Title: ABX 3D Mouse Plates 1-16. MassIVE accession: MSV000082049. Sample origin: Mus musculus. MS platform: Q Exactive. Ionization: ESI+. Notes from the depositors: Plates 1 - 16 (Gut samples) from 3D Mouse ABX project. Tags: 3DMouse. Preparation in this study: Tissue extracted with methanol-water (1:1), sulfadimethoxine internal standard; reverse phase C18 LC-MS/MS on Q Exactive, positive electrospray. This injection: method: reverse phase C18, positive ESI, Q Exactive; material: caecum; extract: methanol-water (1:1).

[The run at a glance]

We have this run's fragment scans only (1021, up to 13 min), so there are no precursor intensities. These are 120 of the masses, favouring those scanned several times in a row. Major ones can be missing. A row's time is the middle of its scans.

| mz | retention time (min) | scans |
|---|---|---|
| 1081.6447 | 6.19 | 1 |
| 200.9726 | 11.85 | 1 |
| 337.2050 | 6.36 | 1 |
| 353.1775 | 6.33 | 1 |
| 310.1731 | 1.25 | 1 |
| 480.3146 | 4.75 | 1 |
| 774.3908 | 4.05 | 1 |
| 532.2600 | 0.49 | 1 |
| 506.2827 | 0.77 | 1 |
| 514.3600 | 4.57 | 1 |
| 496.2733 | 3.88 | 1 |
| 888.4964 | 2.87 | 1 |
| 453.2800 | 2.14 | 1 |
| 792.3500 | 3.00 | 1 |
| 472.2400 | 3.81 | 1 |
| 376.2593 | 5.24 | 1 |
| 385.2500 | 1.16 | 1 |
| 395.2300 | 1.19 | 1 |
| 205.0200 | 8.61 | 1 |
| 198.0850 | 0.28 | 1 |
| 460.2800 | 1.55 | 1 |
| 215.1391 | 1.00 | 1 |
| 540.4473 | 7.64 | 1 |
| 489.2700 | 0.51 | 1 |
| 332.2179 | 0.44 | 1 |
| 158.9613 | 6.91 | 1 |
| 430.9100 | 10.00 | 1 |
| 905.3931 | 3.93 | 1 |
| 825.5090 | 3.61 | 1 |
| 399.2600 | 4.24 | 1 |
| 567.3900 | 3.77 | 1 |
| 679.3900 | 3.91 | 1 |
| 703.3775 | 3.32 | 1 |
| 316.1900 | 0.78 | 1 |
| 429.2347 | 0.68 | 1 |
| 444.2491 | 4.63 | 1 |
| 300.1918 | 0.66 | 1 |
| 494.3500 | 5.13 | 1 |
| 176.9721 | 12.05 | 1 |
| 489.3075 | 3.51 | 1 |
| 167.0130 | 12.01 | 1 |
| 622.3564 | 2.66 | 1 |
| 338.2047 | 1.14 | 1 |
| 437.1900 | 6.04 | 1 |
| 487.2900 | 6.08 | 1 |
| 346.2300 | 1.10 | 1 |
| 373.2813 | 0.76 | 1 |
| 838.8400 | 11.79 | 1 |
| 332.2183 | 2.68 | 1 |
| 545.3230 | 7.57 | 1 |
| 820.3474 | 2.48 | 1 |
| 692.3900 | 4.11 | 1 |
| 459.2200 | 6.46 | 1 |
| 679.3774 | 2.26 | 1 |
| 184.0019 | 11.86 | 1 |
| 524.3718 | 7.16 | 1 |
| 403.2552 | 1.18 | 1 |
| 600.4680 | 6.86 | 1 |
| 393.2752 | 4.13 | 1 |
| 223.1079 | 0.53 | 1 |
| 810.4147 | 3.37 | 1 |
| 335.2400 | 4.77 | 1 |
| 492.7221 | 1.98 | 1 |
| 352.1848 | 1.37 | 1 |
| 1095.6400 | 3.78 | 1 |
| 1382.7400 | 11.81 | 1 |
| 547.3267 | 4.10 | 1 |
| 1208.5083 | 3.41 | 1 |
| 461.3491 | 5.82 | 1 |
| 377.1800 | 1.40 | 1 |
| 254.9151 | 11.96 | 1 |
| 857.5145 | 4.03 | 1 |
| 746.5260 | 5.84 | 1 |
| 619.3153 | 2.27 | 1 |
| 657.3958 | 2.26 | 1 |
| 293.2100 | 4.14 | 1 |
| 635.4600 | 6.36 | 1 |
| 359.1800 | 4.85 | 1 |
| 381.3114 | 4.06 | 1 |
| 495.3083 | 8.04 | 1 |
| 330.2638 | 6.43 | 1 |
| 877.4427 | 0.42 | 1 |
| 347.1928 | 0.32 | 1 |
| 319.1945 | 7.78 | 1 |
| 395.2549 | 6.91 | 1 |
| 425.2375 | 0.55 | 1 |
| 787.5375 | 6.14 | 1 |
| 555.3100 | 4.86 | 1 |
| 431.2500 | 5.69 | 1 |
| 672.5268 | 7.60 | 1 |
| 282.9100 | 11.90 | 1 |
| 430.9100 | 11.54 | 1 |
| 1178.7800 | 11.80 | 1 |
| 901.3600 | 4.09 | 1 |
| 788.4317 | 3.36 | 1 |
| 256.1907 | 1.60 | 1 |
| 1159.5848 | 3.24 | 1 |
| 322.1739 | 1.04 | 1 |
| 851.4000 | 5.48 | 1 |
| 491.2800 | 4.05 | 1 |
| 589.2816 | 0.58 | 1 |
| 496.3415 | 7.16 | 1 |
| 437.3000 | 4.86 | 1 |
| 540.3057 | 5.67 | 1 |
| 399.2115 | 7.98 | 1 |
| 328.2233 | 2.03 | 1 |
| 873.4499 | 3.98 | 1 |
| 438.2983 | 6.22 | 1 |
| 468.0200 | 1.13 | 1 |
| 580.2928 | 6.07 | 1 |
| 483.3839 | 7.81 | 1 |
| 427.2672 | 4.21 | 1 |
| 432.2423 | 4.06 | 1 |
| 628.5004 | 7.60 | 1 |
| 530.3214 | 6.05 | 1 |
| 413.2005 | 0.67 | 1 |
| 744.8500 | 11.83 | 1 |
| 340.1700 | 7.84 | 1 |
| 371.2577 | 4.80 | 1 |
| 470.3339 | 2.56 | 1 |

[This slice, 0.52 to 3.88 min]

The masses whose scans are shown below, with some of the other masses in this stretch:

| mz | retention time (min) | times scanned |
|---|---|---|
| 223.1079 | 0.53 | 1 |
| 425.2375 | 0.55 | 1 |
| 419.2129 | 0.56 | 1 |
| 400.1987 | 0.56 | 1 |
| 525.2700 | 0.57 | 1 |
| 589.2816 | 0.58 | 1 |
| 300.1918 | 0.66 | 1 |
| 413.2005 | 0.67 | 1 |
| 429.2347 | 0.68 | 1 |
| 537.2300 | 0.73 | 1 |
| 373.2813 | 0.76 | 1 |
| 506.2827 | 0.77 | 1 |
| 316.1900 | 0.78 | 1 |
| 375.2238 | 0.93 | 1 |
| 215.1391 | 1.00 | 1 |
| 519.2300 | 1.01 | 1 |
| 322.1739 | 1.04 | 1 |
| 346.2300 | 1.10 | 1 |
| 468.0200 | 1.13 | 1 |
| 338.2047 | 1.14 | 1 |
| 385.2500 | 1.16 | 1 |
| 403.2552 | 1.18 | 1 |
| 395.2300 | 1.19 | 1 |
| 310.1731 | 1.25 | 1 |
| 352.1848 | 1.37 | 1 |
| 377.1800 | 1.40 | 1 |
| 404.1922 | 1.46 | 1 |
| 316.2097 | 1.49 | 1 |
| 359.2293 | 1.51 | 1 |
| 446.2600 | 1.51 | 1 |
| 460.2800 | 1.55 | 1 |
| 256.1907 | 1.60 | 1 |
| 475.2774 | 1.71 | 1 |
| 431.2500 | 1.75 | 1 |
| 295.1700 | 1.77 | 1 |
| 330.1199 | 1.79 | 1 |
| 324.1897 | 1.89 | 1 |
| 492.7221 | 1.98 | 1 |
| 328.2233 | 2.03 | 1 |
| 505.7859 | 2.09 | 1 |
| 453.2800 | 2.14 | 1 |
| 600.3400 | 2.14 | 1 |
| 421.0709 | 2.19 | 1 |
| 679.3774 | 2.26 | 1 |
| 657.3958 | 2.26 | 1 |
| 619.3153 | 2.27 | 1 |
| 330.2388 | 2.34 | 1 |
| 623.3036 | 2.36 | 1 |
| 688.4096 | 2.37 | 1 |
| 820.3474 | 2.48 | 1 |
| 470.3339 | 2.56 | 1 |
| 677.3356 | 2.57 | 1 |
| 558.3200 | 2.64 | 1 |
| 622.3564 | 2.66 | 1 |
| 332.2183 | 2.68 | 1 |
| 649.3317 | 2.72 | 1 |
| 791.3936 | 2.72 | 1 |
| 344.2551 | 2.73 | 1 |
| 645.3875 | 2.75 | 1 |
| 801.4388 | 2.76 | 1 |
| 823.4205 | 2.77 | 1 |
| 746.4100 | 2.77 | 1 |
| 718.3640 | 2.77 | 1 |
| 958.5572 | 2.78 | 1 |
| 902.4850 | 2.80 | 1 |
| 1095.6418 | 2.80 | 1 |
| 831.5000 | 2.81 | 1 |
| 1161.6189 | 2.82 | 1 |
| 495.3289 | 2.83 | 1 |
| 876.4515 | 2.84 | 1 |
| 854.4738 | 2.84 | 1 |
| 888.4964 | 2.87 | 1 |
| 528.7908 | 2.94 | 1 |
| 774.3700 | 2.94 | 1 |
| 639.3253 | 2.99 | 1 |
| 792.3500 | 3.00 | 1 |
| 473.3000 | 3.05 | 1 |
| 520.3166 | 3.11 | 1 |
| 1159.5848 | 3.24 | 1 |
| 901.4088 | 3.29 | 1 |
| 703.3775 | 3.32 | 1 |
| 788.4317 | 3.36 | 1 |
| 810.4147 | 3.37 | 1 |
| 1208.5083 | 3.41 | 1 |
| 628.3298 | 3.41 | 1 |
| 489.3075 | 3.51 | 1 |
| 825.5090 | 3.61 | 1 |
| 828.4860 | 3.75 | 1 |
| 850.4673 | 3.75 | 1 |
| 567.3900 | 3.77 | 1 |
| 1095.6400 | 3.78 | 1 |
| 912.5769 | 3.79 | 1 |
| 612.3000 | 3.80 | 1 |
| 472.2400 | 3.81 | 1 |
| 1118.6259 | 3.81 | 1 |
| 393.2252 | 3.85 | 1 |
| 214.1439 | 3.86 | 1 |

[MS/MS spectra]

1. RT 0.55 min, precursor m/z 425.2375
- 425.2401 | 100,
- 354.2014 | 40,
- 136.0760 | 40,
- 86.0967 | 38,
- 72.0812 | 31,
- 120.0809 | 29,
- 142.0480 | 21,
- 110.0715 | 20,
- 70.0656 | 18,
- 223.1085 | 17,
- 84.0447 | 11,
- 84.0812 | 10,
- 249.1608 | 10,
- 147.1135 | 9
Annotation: Ion formula probably C18H34N4NaO6+.
Peak assignments: 425.2401 C18H34N4NaO6+ (precursor); 223.1085 C11H15N2O3+; 147.1135 C6H15N2O2+; 142.0480 C4H9NNaO3+; 136.0760 C8H10NO+; 120.0809 C8H10N+; 110.0715 C5H8N3+; 86.0967 C5H12N+; 84.0812 C5H10N+; 84.0447 C4H6NO+; 72.0812 C4H10N+; 70.0656 C4H8N+

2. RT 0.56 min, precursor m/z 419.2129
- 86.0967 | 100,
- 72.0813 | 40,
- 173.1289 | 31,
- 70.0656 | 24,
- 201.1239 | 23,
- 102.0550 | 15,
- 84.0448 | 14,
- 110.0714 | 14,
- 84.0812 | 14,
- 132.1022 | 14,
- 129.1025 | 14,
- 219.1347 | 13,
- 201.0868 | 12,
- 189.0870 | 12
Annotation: C17H31N4O8+; most likely C17H30N4O8 as [M+H]+. No structure assigned. This scan alone may not settle the call.
Peak assignments: 219.1347 C9H19N2O4+; 201.1239 C9H17N2O3+; 201.0868 C8H13N2O4+; 189.0870 C7H13N2O4+; 173.1289 C8H17N2O2+; 132.1022 C6H14NO2+; 129.1025 C6H13N2O+; 110.0714 C5H8N3+; 102.0550 C4H8NO2+; 86.0967 C5H12N+; 84.0812 C5H10N+; 84.0448 C4H6NO+; 72.0813 C4H10N+; 70.0656 C4H8N+

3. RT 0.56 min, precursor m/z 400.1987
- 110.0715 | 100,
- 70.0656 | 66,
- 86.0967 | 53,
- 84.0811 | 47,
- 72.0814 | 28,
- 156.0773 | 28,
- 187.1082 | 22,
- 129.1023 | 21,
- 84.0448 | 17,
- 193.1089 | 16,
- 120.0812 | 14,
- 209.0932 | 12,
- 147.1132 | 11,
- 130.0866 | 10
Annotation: Ion formula probably C20H26N5O4+. This scan alone may not settle the call.
Candidates for C20H25N5O4 [M+H]+, with the chance of each: NC(Cc1ccccc1)C(=O)N1CCCC1C(=O)NC(Cc1cnc[nH]1)C(=O)O 32%; O=C(O)C(Cc1cnc[nH]1)NC(=O)C(Cc1ccccc1)NC(=O)C1CCCN1 6%; not listed 62%
Peak assignments: 209.0932 C10H13N2O3+; 193.1089 C9H13N4O+; 187.1082 C8H15N2O3+; 156.0773 C6H10N3O2+; 147.1132 C6H15N2O2+; 130.0866 C6H12NO2+; 129.1023 C6H13N2O+; 120.0812 C8H10N+; 110.0715 C5H8N3+; 86.0967 C5H12N+; 84.0811 C5H10N+; 84.0448 C4H6NO+; 72.0814 C4H10N+; 70.0656 C4H8N+

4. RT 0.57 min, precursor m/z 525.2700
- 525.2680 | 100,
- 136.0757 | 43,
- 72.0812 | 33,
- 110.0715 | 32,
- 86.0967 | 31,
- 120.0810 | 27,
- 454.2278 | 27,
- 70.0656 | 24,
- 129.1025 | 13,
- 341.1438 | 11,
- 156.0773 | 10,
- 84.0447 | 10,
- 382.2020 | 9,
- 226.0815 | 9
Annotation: Small ions: 129.1025 C6H13N2O+, 120.0810 C8H10N+, 110.0715 C5H8N3+, 86.0967 C5H12N+, 84.0447 C4H6NO+, 72.0812 C4H10N+, 70.0656 C4H8N+.

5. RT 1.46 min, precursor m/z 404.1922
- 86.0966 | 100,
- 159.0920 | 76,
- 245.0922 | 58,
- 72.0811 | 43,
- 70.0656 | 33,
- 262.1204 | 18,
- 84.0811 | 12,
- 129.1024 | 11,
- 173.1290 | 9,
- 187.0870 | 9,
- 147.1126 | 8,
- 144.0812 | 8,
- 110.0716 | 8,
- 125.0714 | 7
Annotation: C19H26N5O5+; most likely C19H25N5O5 as [M+H]+. No structure assigned. This scan alone may not settle the call.
Candidates for C19H25N5O5 [M+H]+, with the chance of each: CC(N)C(=O)NC(C)C(=O)NC(Cc1c[nH]c2ccccc12)C(=O)NCC(=O)O (in silico) 10%; not listed 90%
Peak assignments: 262.1204 C15H18O4+•; 245.0922 C13H13N2O3+; 187.0870 C11H11N2O+; 173.1290 C8H17N2O2+; 159.0920 C10H11N2+; 147.1126 C6H15N2O2+; 144.0812 C10H10N+; 129.1024 C6H13N2O+; 125.0714 C6H9N2O+; 110.0716 C5H8N3+; 86.0966 C5H12N+; 84.0811 C5H10N+; 72.0811 C4H10N+; 70.0656 C4H8N+

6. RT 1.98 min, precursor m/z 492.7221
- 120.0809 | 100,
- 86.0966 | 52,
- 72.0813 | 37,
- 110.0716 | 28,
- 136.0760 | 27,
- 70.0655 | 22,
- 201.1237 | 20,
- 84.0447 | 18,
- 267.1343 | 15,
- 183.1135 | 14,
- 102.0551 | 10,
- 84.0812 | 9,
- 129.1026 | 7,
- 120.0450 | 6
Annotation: Small ions: 136.0760 C8H10NO+, 129.1026 C6H13N2O+, 120.0809 C8H10N+, 110.0716 C5H8N3+, 102.0551 C4H8NO2+, 86.0966 C5H12N+, 84.0812 C5H10N+, 84.0447 C4H6NO+, 72.0813 C4H10N+, 70.0655 C4H8N+.

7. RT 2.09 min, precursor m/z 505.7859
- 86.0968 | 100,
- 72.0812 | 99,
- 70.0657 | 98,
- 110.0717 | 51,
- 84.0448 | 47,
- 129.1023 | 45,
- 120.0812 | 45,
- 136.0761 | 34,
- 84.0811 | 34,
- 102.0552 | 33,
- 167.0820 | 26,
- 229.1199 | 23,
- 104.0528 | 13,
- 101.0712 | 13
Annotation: Small ions: 167.0820 C8H11N2O2+, 136.0761 C8H10NO+, 129.1023 C6H13N2O+, 120.0812 C8H10N+, 110.0717 C5H8N3+, 102.0552 C4H8NO2+, 101.0712 C4H9N2O+, 86.0968 C5H12N+, 84.0811 C5H10N+, 84.0448 C4H6NO+, 72.0812 C4H10N+, 70.0657 C4H8N+.

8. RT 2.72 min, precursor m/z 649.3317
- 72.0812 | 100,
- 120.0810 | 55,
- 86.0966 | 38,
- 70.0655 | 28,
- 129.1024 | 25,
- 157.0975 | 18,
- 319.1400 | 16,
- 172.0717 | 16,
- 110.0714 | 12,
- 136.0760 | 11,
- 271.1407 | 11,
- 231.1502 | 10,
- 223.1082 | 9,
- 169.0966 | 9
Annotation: C29H45N8O9+; most likely C29H44N8O9 as [M+H]+. No structure assigned.
Peak assignments: 231.1502 C14H19N2O+; 223.1082 C11H15N2O3+; 172.0717 C6H10N3O3+; 169.0966 C8H13N2O2+; 157.0975 C7H13N2O2+; 136.0760 C8H10NO+; 129.1024 C6H13N2O+; 120.0810 C8H10N+; 110.0714 C5H8N3+; 86.0966 C5H12N+; 72.0812 C4H10N+; 70.0655 C4H8N+

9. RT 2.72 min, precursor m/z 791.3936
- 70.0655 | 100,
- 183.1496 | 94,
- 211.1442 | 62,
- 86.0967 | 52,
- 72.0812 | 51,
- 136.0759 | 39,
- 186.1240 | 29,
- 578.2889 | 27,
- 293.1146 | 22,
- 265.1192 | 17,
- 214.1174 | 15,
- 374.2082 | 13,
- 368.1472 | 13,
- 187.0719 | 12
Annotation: C36H55N8O12+; most likely C36H54N8O12 as [M+H]+. No structure assigned.
Peak assignments: 578.2889 C32H40N3O7+; 214.1174 C7H14N6O2+•; 211.1442 C11H19N2O2+; 187.0719 C7H11N2O4+; 186.1240 C8H16N3O2+; 183.1496 C10H19N2O+; 136.0759 C8H10NO+; 86.0967 C5H12N+; 72.0812 C4H10N+; 70.0655 C4H8N+

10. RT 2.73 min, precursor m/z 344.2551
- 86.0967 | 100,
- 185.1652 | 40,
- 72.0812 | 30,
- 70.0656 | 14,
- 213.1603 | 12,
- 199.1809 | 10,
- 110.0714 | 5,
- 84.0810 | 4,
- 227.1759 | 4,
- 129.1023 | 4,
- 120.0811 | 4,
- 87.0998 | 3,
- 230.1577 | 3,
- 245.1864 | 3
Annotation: C17H34N3O4+; most likely C17H33N3O4 as [M+H]+. No structure assigned. Class: Polypeptides.
Candidates for C17H33N3O4 [M+H]+, with the chance of each: Val-Ile-Ile, CCC(C)C(NC(=O)C(NC(=O)C(N)C(C)C)C(C)CC)C(=O)O 6%; Val-Ile-Leu, CCC(C)C(NC(=O)C(N)C(C)C)C(=O)NC(CC(C)C)C(=O)O 4%; Val-Leu-Ile, CCC(C)C(NC(=O)C(CC(C)C)NC(=O)C(N)C(C)C)C(=O)O 3%; not listed 87%
Peak assignments: 227.1759 C12H23N2O2+; 213.1603 C11H21N2O2+; 199.1809 C11H23N2O+; 185.1652 C10H21N2O+; 129.1023 C6H13N2O+; 110.0714 C5H8N3+; 86.0967 C5H12N+; 84.0810 C5H10N+; 72.0812 C4H10N+; 70.0656 C4H8N+

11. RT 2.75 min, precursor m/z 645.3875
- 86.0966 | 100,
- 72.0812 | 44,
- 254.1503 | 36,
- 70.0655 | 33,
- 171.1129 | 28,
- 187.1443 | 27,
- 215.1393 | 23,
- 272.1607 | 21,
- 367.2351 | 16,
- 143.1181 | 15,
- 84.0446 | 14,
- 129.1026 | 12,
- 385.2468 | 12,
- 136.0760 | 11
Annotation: Small ions: 143.1181 C7H15N2O+, 136.0760 C8H10NO+, 129.1026 C6H13N2O+, 86.0966 C5H12N+, 84.0446 C4H6NO+, 72.0812 C4H10N+, 70.0655 C4H8N+.

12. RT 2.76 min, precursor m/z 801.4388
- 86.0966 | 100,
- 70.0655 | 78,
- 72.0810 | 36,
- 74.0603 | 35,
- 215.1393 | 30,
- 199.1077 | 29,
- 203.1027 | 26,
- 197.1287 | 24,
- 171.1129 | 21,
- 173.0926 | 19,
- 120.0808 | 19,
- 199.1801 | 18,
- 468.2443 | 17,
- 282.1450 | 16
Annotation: Small ions: 173.0926 C7H13N2O3+, 120.0808 C8H10N+, 86.0966 C5H12N+, 74.0603 C3H8NO+, 72.0810 C4H10N+, 70.0655 C4H8N+.

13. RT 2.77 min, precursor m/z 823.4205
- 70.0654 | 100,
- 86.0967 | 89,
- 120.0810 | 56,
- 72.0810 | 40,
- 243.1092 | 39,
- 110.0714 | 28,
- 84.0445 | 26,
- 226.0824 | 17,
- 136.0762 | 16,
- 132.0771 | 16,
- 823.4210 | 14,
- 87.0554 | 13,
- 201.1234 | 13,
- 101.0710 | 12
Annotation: Small ions: 136.0762 C8H10NO+, 120.0810 C8H10N+, 110.0714 C5H8N3+, 101.0710 C4H9N2O+, 87.0554 C3H7N2O+, 86.0967 C5H12N+, 84.0445 C4H6NO+, 72.0810 C4H10N+, 70.0654 C4H8N+.

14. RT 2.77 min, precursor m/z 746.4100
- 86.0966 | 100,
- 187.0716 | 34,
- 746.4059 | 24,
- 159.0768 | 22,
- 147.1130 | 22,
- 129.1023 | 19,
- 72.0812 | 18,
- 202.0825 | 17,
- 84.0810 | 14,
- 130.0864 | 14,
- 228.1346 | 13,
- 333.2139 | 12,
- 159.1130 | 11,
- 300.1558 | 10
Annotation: Small ions: 159.1130 C7H15N2O2+, 159.0768 C6H11N2O3+, 147.1130 C6H15N2O2+, 130.0864 C6H12NO2+, 129.1023 C6H13N2O+, 86.0966 C5H12N+, 84.0810 C5H10N+, 72.0812 C4H10N+.

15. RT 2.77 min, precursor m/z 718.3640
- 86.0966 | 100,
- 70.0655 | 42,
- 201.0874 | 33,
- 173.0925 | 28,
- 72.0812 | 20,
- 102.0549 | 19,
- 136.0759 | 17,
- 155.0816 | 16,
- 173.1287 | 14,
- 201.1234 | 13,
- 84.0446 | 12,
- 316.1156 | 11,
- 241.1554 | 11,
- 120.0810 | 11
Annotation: Small ions: 173.1287 C8H17N2O2+, 173.0925 C7H13N2O3+, 155.0816 C7H11N2O2+, 136.0759 C8H10NO+, 120.0810 C8H10N+, 102.0549 C4H8NO2+, 86.0966 C5H12N+, 84.0446 C4H6NO+, 72.0812 C4H10N+, 70.0655 C4H8N+.

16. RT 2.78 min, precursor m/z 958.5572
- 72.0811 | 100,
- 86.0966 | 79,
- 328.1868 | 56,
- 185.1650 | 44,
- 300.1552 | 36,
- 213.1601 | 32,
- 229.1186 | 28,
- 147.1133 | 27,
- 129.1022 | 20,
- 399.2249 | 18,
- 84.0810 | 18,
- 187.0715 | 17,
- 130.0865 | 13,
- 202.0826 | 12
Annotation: Ion formula probably C42H76N11O14+.
Peak assignments: 328.1868 C15H26N3O5+; 300.1552 C13H22N3O5+; 229.1186 C10H17N2O4+; 213.1601 C11H21N2O2+; 202.0826 C7H12N3O4+; 187.0715 C7H11N2O4+; 185.1650 C10H21N2O+; 147.1133 C6H15N2O2+; 130.0865 C6H12NO2+; 129.1022 C6H13N2O+; 86.0966 C5H12N+; 84.0810 C5H10N+; 72.0811 C4H10N+

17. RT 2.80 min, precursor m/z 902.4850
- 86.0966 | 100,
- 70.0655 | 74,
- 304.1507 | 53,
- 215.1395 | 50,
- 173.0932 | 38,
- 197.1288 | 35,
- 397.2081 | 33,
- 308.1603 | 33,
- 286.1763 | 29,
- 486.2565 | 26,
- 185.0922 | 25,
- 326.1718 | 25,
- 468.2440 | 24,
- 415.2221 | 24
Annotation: Ion formula probably C39H68N9O15+.
Peak assignments: 308.1603 C15H22N3O4+; 304.1507 C12H22N3O6+; 286.1763 C13H24N3O4+; 215.1395 C10H19N2O3+; 197.1288 C10H17N2O2+; 185.0922 C8H13N2O3+; 173.0932 C7H13N2O3+; 86.0966 C5H12N+; 70.0655 C4H8N+

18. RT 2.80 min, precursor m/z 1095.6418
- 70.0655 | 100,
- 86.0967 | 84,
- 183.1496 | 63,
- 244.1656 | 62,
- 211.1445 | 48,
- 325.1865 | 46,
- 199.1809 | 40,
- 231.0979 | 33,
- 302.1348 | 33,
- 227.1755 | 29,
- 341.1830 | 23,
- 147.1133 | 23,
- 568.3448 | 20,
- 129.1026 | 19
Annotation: C50H87N12O15+; most likely C50H86N12O15 as [M+H]+. No structure assigned. Class: Polypeptides.
Candidates for C50H86N12O15 [M+H]+, with the chance of each: CC(C)CC(N)C(=O)NC(CC(C)C)C(=O)NC(C(=O)NC(CCC(=O)O)C(=O)NC(C)C(=O)N1CCCC1C(=O)NC(CC(C)C)C(=O)NC(CC(N)=O)C(=O)N1CCCC1C(=O)NC(CCCCN)C(=O)O)C(C)O 18%; not listed 82%
Peak assignments: 302.1348 C12H20N3O6+; 244.1656 C11H22N3O3+; 231.0979 C9H15N2O5+; 227.1755 C12H23N2O2+; 211.1445 C11H19N2O2+; 199.1809 C11H23N2O+; 183.1496 C10H19N2O+; 147.1133 C6H15N2O2+; 129.1026 C6H13N2O+; 86.0967 C5H12N+; 70.0655 C4H8N+

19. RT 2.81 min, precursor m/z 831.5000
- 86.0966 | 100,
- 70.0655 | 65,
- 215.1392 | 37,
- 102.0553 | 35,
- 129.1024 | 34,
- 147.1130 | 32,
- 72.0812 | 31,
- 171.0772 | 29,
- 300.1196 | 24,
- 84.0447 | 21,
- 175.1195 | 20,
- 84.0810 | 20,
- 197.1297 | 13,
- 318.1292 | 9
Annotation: Small ions: 147.1130 C6H15N2O2+, 129.1024 C6H13N2O+, 102.0553 C4H8NO2+, 86.0966 C5H12N+, 84.0810 C5H10N+, 84.0447 C4H6NO+, 72.0812 C4H10N+, 70.0655 C4H8N+.

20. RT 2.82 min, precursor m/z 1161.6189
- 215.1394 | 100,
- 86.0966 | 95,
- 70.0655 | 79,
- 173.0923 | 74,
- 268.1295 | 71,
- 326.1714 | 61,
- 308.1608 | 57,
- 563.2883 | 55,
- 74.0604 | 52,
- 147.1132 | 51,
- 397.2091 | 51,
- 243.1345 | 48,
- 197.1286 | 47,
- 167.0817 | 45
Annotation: Ion formula probably C50H89N12O17S+.
Peak assignments: 215.1394 C10H19N2O3+; 173.0923 C7H13N2O3+; 147.1132 C6H15N2O2+; 86.0966 C5H12N+; 74.0604 C3H8NO+; 70.0655 C4H8N+

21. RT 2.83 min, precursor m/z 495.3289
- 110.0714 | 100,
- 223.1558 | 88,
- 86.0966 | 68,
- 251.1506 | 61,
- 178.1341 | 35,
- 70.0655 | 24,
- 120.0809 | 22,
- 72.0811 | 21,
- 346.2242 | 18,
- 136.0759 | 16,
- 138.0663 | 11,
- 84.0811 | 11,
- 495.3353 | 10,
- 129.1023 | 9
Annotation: C24H43N6O5+; most likely C24H42N6O5 as [M+H]+. No structure assigned.
Peak assignments: 495.3353 C24H43N6O5+ (precursor); 346.2242 C18H28N5O2+; 251.1506 C12H19N4O2+; 223.1558 C11H19N4O+; 178.1341 C10H16N3+; 138.0663 C6H8N3O+; 136.0759 C8H10NO+; 129.1023 C6H13N2O+; 120.0809 C8H10N+; 110.0714 C5H8N3+; 86.0966 C5H12N+; 84.0811 C5H10N+; 72.0811 C4H10N+; 70.0655 C4H8N+

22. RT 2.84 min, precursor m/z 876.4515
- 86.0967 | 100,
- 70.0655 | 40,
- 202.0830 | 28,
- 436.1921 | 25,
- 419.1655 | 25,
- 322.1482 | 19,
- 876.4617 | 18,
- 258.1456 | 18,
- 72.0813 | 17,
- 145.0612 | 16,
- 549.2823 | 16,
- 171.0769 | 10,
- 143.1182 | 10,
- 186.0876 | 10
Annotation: C37H63N11NaO12+; most likely C37H63N11O12 as [M+Na]+. No structure assigned. This ion alone may not settle the call.
Peak assignments: 876.4617 C37H63N11NaO12+ (precursor); 186.0876 C7H12N3O3+; 171.0769 C7H11N2O3+; 145.0612 C5H9N2O3+; 143.1182 C7H15N2O+; 86.0967 C5H12N+; 72.0813 C4H10N+; 70.0655 C4H8N+

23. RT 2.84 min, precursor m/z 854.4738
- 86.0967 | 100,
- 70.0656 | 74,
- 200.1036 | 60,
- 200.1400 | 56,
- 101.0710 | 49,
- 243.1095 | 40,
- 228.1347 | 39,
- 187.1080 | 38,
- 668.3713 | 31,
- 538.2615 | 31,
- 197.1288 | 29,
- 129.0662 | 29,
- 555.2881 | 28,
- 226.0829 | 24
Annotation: C37H64N11O12+; most likely C37H63N11O12 as [M+H]+. No structure assigned.
Peak assignments: 228.1347 C10H18N3O3+; 200.1400 C9H18N3O2+; 200.1036 C8H14N3O3+; 197.1288 C10H17N2O2+; 187.1080 C8H15N2O3+; 129.0662 C5H9N2O2+; 101.0710 C4H9N2O+; 86.0967 C5H12N+; 70.0656 C4H8N+

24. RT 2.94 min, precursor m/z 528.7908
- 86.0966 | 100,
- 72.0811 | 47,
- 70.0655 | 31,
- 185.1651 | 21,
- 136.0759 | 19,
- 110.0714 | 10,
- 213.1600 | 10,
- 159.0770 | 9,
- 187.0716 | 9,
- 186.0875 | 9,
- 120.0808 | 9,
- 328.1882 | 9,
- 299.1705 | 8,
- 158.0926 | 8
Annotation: Small ions: 159.0770 C6H11N2O3+, 158.0926 C6H12N3O2+, 136.0759 C8H10NO+, 120.0808 C8H10N+, 110.0714 C5H8N3+, 86.0966 C5H12N+, 72.0811 C4H10N+, 70.0655 C4H8N+.

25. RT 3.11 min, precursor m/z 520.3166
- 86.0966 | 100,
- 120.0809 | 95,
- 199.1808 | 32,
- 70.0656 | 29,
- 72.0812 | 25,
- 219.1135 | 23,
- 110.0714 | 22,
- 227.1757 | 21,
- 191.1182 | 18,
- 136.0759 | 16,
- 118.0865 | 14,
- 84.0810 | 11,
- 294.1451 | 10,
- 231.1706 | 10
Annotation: Ranked ion formulas (unconfirmed): C31H42N3O4+ 0.35. Small ions: 136.0759 C8H10NO+, 120.0809 C8H10N+, 118.0865 C5H12NO2+, 110.0714 C5H8N3+, 86.0966 C5H12N+, 84.0810 C5H10N+, 72.0812 C4H10N+, 70.0656 C4H8N+.

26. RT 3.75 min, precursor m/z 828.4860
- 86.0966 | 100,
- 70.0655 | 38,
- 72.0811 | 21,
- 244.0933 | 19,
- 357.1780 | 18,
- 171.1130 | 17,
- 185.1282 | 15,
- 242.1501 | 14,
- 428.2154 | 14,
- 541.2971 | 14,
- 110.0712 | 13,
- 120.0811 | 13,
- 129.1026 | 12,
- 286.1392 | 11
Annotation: C37H66N9O12+; most likely C37H65N9O12 as [M+H]+. No structure assigned.
Peak assignments: 244.0933 C9H14N3O5+; 242.1501 C11H20N3O3+; 185.1282 C9H17N2O2+; 171.1130 C8H15N2O2+; 129.1026 C6H13N2O+; 120.0811 C8H10N+; 110.0712 C5H8N3+; 86.0966 C5H12N+; 72.0811 C4H10N+; 70.0655 C4H8N+

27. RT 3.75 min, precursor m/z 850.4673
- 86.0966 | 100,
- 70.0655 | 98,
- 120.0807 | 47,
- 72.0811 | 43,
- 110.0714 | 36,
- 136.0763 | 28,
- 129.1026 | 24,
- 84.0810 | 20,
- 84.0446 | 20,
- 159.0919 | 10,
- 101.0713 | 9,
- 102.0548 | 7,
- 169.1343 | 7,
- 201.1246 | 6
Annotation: Appears at about the same time as scan 26, and together they fit one molecule, C37H65N9O12, as [M+H]+ there and [M+Na]+ here. That would make the ion C37H65N9NaO12+.
Peak assignments: 169.1343 C9H17N2O+; 159.0919 C10H11N2+; 136.0763 C8H10NO+; 129.1026 C6H13N2O+; 120.0807 C8H10N+; 110.0714 C5H8N3+; 102.0548 C4H8NO2+; 101.0713 C4H9N2O+; 86.0966 C5H12N+; 84.0810 C5H10N+; 84.0446 C4H6NO+; 72.0811 C4H10N+; 70.0655 C4H8N+

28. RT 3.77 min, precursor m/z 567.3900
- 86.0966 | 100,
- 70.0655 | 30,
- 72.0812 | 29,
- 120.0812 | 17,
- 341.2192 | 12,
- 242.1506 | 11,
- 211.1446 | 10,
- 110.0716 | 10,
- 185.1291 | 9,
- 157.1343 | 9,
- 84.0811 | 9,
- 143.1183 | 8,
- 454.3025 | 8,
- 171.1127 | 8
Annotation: Small ions: 157.1343 C8H17N2O+, 143.1183 C7H15N2O+, 120.0812 C8H10N+, 110.0716 C5H8N3+, 86.0966 C5H12N+, 84.0811 C5H10N+, 72.0812 C4H10N+, 70.0655 C4H8N+.

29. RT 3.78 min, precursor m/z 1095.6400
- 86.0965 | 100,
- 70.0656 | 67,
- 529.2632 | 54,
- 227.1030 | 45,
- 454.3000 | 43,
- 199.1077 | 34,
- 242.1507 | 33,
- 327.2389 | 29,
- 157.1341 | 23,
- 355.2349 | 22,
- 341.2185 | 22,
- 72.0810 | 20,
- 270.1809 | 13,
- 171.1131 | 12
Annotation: C50H87N12O15+; most likely C50H86N12O15 as [M+H]+. No structure assigned.
Peak assignments: 327.2389 C16H31N4O3+; 270.1809 C13H24N3O3+; 242.1507 C11H20N3O3+; 227.1030 C10H15N2O4+; 199.1077 C9H15N2O3+; 171.1131 C8H15N2O2+; 157.1341 C8H17N2O+; 86.0965 C5H12N+; 72.0810 C4H10N+; 70.0656 C4H8N+

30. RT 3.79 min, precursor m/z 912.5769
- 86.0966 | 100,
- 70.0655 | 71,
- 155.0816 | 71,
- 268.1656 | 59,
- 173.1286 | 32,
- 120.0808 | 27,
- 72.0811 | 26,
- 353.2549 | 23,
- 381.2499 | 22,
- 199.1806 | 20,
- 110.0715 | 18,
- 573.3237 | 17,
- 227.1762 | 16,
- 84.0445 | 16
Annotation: Small ions: 173.1286 C8H17N2O2+, 155.0816 C7H11N2O2+, 120.0808 C8H10N+, 110.0715 C5H8N3+, 86.0966 C5H12N+, 84.0445 C4H6NO+, 72.0811 C4H10N+, 70.0655 C4H8N+.

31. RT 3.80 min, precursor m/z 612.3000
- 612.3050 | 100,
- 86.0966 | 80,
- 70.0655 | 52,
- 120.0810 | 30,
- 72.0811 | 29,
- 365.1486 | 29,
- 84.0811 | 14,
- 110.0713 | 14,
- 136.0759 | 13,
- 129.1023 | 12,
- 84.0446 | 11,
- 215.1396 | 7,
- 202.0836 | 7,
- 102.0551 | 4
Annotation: Small ions: 136.0759 C8H10NO+, 129.1023 C6H13N2O+, 120.0810 C8H10N+, 110.0713 C5H8N3+, 86.0966 C5H12N+, 84.0811 C5H10N+, 84.0446 C4H6NO+, 72.0811 C4H10N+, 70.0655 C4H8N+.

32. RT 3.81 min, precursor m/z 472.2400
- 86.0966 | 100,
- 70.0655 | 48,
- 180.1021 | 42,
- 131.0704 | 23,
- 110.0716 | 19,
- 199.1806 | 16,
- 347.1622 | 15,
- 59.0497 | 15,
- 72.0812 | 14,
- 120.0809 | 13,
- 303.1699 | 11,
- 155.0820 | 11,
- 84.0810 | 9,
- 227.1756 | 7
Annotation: Ion formula probably C20H34N5O8+. The call may need more than this one scan.
Peak assignments: 347.1622 C18H23N2O5+; 303.1699 C17H23N2O3+; 227.1756 C12H23N2O2+; 199.1806 C11H23N2O+; 180.1021 C10H14NO2+; 155.0820 C7H11N2O2+; 131.0704 C6H11O3+; 120.0809 C8H10N+; 110.0716 C5H8N3+; 86.0966 C5H12N+; 84.0810 C5H10N+; 72.0812 C4H10N+; 70.0655 C4H8N+; 59.0497 C3H7O+

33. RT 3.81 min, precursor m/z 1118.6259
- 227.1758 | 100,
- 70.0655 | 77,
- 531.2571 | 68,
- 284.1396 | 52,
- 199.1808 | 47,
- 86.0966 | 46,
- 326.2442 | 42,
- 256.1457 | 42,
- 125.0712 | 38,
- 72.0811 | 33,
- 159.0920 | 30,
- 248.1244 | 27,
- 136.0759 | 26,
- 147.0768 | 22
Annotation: C56H84N11O13+; most likely C56H83N11O13 as [M+H]+. No structure assigned. Class: Polypeptides.
Candidates for C56H83N11O13 [M+H]+, with the chance of each: CC(C)CC(N)C(=O)NC(CC(C)C)C(=O)NC(C(=O)NC(C(=O)NC(Cc1ccc(O)cc1)C(=O)N1CCCC1C(=O)NC(Cc1c[nH]c2ccccc12)C(=O)NC(C(=O)NC(CCC(N)=O)C(=O)O)C(C)O)C(C)C)C(C)C (in silico) 16%; not listed 84%
Peak assignments: 326.2442 C17H32N3O3+; 284.1396 C16H18N3O2+; 256.1457 C15H18N3O+; 248.1244 C9H18N3O5+; 227.1758 C12H23N2O2+; 199.1808 C11H23N2O+; 159.0920 C10H11N2+; 147.0768 C5H11N2O3+; 136.0759 C8H10NO+; 125.0712 C6H9N2O+; 86.0966 C5H12N+; 72.0811 C4H10N+; 70.0655 C4H8N+

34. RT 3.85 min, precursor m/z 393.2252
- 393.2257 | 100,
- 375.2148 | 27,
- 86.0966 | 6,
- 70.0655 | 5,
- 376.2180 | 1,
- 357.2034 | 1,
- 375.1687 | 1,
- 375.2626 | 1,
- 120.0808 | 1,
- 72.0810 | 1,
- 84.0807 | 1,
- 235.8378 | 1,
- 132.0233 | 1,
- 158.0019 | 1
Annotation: Neutral losses: H2O to 375.2148. Small ions: 86.0966 C5H12N+, 70.0655 C4H8N+.

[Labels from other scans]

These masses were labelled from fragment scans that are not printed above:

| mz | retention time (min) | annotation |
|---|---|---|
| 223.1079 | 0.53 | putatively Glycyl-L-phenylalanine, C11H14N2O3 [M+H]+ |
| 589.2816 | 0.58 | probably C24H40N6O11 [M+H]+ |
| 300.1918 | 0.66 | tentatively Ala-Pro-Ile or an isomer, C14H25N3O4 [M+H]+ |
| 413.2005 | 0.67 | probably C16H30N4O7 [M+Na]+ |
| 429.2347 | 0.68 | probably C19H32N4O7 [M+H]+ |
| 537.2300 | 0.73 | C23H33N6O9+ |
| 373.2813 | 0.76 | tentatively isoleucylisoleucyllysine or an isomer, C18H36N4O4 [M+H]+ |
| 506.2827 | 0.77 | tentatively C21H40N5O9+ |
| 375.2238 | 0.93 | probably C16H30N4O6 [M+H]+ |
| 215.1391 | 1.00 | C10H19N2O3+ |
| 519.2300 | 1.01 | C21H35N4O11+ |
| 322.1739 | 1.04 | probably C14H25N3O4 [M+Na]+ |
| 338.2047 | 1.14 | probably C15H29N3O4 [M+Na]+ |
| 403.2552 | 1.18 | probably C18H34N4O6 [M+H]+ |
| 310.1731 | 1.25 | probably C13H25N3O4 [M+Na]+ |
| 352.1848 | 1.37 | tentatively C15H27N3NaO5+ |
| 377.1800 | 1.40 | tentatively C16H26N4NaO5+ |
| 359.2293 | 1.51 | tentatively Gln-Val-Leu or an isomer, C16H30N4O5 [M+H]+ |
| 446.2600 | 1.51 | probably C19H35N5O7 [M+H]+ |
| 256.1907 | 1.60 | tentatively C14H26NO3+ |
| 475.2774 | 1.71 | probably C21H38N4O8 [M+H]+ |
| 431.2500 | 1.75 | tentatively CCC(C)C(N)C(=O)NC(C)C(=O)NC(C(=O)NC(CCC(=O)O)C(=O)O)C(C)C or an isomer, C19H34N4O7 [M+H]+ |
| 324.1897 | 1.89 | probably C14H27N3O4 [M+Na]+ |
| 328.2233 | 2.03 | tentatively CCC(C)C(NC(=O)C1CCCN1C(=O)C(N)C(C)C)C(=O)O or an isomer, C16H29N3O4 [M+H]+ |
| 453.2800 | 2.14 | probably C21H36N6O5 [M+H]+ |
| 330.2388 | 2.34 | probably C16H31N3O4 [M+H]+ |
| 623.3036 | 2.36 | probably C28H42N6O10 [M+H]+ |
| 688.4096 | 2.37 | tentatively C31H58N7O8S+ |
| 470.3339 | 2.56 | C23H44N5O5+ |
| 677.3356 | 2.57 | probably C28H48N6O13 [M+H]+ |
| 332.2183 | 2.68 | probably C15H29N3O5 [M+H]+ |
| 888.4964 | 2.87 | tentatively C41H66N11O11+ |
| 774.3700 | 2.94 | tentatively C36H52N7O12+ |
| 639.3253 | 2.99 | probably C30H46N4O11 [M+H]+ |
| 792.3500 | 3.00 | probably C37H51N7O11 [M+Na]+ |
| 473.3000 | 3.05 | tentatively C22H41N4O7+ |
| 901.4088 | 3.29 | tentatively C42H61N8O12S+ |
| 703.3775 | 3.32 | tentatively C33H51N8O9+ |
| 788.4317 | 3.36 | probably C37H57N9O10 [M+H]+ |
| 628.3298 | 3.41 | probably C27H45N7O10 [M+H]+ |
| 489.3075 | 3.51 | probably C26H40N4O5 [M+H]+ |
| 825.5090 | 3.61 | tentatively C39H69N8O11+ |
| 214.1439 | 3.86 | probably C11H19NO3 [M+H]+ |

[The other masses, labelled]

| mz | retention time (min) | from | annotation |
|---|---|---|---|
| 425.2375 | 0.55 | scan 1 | tentatively C18H34N4NaO6+ |
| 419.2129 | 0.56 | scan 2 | probably C17H30N4O8 [M+H]+ |
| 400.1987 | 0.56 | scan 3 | tentatively C20H26N5O4+ |
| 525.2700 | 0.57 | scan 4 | no label |
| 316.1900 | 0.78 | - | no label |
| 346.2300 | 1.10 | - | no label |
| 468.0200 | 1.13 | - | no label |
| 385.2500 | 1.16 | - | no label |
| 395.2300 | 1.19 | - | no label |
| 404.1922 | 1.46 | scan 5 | probably C19H25N5O5 [M+H]+ |
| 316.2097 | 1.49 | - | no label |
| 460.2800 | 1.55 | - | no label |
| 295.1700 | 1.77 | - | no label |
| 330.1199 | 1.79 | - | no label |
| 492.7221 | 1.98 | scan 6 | no label |
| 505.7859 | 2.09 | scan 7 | no label |
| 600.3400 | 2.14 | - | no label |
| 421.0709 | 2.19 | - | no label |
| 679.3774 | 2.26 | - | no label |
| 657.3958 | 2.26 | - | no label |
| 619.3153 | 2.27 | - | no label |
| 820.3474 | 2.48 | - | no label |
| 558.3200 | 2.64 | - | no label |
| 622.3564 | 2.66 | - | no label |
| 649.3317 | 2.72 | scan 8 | probably C29H44N8O9 [M+H]+ |
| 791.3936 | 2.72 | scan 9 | probably C36H54N8O12 [M+H]+ |
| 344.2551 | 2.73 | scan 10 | probably C17H33N3O4 [M+H]+ |
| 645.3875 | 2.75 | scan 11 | no label |
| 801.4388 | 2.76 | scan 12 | no label |
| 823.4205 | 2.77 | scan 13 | no label |
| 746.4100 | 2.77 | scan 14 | no label |
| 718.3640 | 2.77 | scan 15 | no label |
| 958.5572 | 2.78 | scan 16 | tentatively C42H76N11O14+ |
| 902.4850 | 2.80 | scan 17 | tentatively C39H68N9O15+ |
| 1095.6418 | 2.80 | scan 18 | probably C50H86N12O15 [M+H]+ |
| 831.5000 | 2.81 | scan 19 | no label |
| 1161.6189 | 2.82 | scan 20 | tentatively C50H89N12O17S+ |
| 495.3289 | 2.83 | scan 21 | probably C24H42N6O5 [M+H]+ |
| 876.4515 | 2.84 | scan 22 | probably C37H63N11O12 [M+Na]+ |
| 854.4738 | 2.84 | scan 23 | probably C37H63N11O12 [M+H]+ |
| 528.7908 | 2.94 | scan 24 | no label |
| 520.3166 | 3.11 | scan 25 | no label |
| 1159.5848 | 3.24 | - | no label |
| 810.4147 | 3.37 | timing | probably [M+Na]+ of the molecule that gives 788.4317 (C37H57N9O10) |
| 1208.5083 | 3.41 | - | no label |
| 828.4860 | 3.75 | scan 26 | probably C37H65N9O12 [M+H]+ |
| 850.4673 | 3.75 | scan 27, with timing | probably [M+Na]+ of the molecule that gives 828.4860 (C37H65N9O12) |
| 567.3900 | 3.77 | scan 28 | no label |
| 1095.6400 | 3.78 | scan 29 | probably C50H86N12O15 [M+H]+ |
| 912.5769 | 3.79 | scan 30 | no label |
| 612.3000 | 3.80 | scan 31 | no label |
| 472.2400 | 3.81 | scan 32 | tentatively C20H34N5O8+ |
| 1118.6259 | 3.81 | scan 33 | probably C56H83N11O13 [M+H]+ |
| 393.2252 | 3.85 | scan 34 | no label |

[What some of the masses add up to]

- At 3.36 min, 2 masses probably come from one molecule, C37H57N9O10: 788.4317 [M+H]+ and 810.4147 [M+Na]+.
- At 3.75 min, 2 masses probably come from one molecule, C37H65N9O12: 828.4860 [M+H]+ and 850.4673 [M+Na]+.